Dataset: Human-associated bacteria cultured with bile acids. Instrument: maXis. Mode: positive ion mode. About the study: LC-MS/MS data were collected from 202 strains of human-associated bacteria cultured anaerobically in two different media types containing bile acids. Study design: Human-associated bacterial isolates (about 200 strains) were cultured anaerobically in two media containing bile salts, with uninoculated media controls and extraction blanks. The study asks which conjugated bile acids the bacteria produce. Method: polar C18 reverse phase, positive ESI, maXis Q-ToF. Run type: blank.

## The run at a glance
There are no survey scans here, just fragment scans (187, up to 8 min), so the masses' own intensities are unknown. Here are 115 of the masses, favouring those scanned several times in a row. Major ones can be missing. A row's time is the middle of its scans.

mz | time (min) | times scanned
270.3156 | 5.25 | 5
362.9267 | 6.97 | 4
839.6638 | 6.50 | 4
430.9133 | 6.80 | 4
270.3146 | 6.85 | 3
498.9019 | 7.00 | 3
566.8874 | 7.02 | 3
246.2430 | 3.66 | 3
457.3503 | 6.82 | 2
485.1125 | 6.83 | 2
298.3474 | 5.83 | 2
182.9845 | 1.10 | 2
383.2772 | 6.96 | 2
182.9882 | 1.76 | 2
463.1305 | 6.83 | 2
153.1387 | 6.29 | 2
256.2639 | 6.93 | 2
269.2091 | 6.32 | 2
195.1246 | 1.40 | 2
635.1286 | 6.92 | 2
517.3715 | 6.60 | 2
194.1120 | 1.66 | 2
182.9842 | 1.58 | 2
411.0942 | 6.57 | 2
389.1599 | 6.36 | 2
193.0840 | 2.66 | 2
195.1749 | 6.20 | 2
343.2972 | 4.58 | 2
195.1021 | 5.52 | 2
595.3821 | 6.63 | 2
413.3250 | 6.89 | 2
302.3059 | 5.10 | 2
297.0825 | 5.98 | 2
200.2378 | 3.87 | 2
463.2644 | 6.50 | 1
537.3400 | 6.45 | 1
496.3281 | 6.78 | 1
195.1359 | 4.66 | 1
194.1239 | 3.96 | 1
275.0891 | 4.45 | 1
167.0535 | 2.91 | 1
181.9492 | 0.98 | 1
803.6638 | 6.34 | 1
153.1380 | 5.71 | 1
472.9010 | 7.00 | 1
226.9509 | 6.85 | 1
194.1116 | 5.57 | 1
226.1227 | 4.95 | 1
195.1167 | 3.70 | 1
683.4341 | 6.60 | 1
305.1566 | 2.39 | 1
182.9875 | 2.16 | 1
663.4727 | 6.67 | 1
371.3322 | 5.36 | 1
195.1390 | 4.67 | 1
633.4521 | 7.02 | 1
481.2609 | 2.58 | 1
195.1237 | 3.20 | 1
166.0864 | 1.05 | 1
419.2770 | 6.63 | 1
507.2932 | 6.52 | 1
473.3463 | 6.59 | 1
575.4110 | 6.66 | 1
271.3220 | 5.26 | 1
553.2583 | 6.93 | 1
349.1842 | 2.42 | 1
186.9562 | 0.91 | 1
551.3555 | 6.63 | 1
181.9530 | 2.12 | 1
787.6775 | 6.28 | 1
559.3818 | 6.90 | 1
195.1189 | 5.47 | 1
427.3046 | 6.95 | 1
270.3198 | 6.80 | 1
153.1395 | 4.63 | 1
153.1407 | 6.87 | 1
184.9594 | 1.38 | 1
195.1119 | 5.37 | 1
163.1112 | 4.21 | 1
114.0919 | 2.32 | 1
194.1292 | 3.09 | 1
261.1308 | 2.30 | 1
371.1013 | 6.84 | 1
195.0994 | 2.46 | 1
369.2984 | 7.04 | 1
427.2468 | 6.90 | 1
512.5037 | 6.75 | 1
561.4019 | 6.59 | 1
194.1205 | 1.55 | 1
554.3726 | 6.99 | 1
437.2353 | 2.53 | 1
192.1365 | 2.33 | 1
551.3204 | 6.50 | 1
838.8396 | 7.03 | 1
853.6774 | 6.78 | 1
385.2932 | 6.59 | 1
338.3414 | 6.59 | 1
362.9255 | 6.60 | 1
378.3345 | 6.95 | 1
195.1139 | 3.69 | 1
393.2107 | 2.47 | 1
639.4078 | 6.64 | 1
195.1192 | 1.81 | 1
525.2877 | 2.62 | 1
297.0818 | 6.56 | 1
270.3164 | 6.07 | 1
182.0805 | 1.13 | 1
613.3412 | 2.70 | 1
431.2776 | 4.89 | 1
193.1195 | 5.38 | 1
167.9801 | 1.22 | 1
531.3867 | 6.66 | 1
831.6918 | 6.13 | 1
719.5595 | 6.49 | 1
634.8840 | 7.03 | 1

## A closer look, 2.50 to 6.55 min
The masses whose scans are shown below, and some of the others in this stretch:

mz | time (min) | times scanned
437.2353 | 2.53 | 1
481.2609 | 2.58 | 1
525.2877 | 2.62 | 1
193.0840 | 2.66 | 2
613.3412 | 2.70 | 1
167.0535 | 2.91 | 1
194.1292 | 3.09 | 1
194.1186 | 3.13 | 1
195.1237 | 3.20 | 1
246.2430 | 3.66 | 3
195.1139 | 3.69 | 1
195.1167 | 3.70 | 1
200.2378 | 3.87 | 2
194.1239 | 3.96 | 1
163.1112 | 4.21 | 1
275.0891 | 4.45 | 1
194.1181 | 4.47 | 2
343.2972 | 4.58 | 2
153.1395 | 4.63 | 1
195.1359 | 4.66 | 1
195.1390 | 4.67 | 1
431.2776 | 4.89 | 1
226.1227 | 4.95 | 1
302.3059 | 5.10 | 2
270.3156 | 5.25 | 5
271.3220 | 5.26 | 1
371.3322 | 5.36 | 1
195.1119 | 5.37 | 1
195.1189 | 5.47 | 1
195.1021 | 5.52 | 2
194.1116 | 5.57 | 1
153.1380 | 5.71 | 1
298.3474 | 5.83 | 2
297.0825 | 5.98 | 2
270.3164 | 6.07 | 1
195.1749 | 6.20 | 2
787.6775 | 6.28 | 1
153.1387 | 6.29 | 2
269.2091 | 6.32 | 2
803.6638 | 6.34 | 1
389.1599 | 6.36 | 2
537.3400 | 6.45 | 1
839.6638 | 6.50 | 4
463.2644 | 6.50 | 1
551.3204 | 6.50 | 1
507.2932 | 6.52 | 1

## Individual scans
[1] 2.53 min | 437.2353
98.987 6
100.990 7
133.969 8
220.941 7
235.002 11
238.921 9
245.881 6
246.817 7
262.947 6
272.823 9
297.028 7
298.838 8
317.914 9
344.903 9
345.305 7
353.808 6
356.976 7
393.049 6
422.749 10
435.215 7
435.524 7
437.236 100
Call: Ion formula probably C19H34N4NaO6+. Another ion of the same compound would help confirm this.

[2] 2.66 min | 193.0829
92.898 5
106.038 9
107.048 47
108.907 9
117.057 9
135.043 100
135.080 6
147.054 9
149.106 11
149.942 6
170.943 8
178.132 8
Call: Ion formula probably C9H14NaO3+. This scan alone may not settle the call.

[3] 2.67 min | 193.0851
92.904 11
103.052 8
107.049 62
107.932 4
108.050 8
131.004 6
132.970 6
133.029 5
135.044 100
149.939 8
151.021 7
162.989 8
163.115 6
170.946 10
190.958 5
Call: C11H13O3+; most likely C11H12O3 as [M+H]+. No structure assigned. This scan alone may not settle the call. Estimated probability 0.79.
Possible structures for C11H12O3 [M+H]+ (probability): Piperonyl acetone, CC(=O)CCc1ccc2c(c1)OCO2 21% | 2,2-dimethyl-4H-1,3-benzodioxine-6-carbaldehyde, CC1(C)OCc2cc(C=O)ccc2O1 7% | other 72%

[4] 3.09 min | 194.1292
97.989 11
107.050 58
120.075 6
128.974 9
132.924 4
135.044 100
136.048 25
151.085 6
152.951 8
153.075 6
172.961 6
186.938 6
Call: Ion formula probably C10H16N3O+. This spectrum alone may not be enough to confirm it.

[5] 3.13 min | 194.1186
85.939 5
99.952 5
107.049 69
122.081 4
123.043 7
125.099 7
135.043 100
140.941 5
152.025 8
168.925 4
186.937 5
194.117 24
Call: The ion is C11H16NO2+. This scan alone may not settle the call.

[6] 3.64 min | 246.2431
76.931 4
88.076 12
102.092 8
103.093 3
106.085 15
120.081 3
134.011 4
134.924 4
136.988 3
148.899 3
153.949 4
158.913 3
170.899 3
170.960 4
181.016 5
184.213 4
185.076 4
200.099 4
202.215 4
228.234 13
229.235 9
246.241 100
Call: Ion formula probably C14H32NO2+.

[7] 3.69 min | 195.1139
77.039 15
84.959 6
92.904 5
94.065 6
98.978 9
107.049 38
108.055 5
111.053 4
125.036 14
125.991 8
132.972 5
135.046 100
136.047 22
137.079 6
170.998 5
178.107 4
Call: The ion is C10H15N2O2+. This scan alone may not settle the call. Some main peaks are unassigned, so the spectrum may be mixed.

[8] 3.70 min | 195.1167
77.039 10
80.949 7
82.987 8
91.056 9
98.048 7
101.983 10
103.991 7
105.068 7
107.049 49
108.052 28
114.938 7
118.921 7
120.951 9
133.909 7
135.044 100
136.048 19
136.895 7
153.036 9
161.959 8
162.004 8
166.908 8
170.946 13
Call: Small ions: 77.039 C6H5+. No formula scored well. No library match.

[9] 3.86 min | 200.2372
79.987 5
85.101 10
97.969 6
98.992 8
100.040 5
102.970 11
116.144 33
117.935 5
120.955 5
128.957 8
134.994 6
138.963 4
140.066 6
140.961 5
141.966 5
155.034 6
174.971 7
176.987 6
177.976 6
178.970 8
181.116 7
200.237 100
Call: The ion is C13H30N+.

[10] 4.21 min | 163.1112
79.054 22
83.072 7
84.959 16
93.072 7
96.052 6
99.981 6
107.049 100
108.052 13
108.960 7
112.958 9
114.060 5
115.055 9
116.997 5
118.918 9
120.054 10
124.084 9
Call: Neutral losses: C4H8 to 107.049. Ion formula probably C11H15O+. Estimated probability 0.55.
Possible structures for C11H14O [M+H]+ (probability): 2-polyprenylphenol, CC(C)=CCc1ccccc1O 30% | other 70%

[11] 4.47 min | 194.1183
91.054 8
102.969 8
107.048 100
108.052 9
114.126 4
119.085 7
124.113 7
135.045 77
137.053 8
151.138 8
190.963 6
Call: The ion is C11H16NO2+. Estimated probability 1.00.
Possible structures (probability): (4-carboxyphenyl)methyl-trimethylazanium, C[N+](C)(C)Cc1ccc(C(=O)O)cc1 as [M]+ 14% | 2-phenyl-2-(trimethylazaniumyl)acetate, C[N+](C)(C)C(C(=O)[O-])c1ccccc1 as [M+H]+ 3% | C[N+](C)(C)CC(=O)c1ccc(O)cc1 as [M]+ (in silico) 3% | other 80%

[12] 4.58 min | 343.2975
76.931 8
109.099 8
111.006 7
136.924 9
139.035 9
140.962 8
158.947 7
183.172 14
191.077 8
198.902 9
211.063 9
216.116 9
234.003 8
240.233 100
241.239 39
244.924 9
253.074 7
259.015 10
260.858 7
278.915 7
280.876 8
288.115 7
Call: Ion formula probably C19H39N2O3+. Estimated probability 0.68. Likely class: Carboxylic acids and derivatives.

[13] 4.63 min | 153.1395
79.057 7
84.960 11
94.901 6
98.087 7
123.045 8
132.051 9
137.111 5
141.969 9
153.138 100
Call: Ion formula probably C9H17N2+. This scan alone may not settle the call.

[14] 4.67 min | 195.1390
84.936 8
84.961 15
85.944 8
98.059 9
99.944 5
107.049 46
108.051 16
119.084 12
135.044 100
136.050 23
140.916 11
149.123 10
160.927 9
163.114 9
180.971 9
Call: Ion formula probably C12H19O2+. This scan alone may not settle the call. Some main peaks are unassigned, so the spectrum may be mixed.

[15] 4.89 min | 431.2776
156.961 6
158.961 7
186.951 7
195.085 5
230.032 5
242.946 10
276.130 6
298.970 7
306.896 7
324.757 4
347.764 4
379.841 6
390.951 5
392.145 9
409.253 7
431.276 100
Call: The ion is C24H40NaO5+. This scan alone may not settle the call.

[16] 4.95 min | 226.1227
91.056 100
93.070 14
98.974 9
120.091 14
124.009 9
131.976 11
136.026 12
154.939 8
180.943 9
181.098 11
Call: Ion formula probably C15H16NO+. Some main peaks are unassigned, so the spectrum may be mixed.

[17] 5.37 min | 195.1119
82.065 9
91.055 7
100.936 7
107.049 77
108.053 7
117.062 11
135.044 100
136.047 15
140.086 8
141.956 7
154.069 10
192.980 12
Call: The ion is C10H15N2O2+. Estimated probability 0.99.
Possible structures for C10H14N2O2 [M+H]+ (probability): 2-aminoethyl 4-(aminomethyl)benzoate, NCCOC(=O)c1ccc(CN)cc1 5% | N-(2-aminoethyl)-2-(4-hydroxyphenyl)acetamide, NCCNC(=O)Cc1ccc(O)cc1 3% | 4-[(2-aminoethylamino)methyl]benzoic acid, NCCNCc1ccc(C(=O)O)cc1 3% | other 89%

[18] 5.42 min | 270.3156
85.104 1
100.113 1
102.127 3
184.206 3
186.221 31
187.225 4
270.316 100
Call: The ion is C18H40N+. Estimated probability 1.00. Likely class: Organonitrogen compounds.

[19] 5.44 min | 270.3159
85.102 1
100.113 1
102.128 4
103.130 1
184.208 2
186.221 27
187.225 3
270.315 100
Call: The ion is C18H40N+. Estimated probability 1.00. Likely class: Organonitrogen compounds.

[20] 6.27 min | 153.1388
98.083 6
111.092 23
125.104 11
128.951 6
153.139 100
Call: The ion is C9H17N2+. Estimated probability 0.98.

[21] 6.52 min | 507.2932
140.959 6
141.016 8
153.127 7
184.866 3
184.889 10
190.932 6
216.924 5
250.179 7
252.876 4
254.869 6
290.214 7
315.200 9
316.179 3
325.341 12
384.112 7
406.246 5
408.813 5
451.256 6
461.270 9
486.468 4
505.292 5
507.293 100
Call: Ion formula probably C26H44NaO8+. This scan alone may not settle the call.

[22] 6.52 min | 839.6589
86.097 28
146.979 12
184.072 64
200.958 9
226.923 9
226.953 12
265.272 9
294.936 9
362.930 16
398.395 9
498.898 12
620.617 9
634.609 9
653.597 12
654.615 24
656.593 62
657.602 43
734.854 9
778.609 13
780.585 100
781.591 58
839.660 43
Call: Neutral losses: C3H9N to 780.585. A weak lead: SM 41:1;O3, C46H93N2O7P, [M+Na]+. Estimated probability 0.58.

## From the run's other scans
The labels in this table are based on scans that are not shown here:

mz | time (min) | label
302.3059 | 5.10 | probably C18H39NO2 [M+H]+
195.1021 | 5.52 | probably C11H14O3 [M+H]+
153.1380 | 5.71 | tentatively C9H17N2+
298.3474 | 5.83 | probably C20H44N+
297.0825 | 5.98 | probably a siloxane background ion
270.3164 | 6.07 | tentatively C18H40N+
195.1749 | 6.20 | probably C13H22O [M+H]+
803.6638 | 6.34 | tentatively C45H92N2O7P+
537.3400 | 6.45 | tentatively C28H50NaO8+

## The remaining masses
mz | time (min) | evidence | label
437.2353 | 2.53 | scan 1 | tentatively C19H34N4NaO6+
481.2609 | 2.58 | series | probably a PEG-type polymer or detergent, one of a series 44.026 Da apart in neutral mass
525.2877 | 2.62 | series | probably a PEG-type polymer or detergent, one of a series 44.026 Da apart in neutral mass
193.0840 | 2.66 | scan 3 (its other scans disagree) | probably C11H12O3 [M+H]+
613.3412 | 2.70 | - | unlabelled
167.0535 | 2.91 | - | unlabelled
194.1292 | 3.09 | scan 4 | tentatively C10H16N3O+
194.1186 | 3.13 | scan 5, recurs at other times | probably C11H16NO2+ (perhaps background, or a peak's tail)
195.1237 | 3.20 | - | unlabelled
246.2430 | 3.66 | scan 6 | tentatively C14H32NO2+
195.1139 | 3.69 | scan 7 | probably C10H15N2O2+ (the spectrum may be mixed)
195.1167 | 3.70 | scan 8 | unlabelled
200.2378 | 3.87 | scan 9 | probably C13H30N+
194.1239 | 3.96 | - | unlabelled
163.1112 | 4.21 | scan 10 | tentatively C11H15O+
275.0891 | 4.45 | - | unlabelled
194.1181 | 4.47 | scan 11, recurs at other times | C11H16NO2+ (perhaps background, or a peak's tail)
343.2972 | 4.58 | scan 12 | tentatively C19H39N2O3+
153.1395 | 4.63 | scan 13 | tentatively C9H17N2+
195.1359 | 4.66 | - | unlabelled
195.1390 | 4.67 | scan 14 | tentatively C12H19O2+ (the spectrum may be mixed)
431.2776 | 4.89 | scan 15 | probably C24H40NaO5+
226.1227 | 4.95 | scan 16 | tentatively C15H16NO+ (the spectrum may be mixed)
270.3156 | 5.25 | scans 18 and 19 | C18H40N+
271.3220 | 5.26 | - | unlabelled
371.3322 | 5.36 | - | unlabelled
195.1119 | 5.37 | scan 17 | C10H15N2O2+
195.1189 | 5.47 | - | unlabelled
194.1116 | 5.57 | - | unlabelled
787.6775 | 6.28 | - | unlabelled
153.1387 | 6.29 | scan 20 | C9H17N2+
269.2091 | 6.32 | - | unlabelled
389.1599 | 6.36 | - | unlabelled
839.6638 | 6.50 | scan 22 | tentatively SM 41:1;O3, C46H93N2O7P [M+Na]+
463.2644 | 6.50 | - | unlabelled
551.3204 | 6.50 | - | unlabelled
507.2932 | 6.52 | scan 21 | tentatively C26H44NaO8+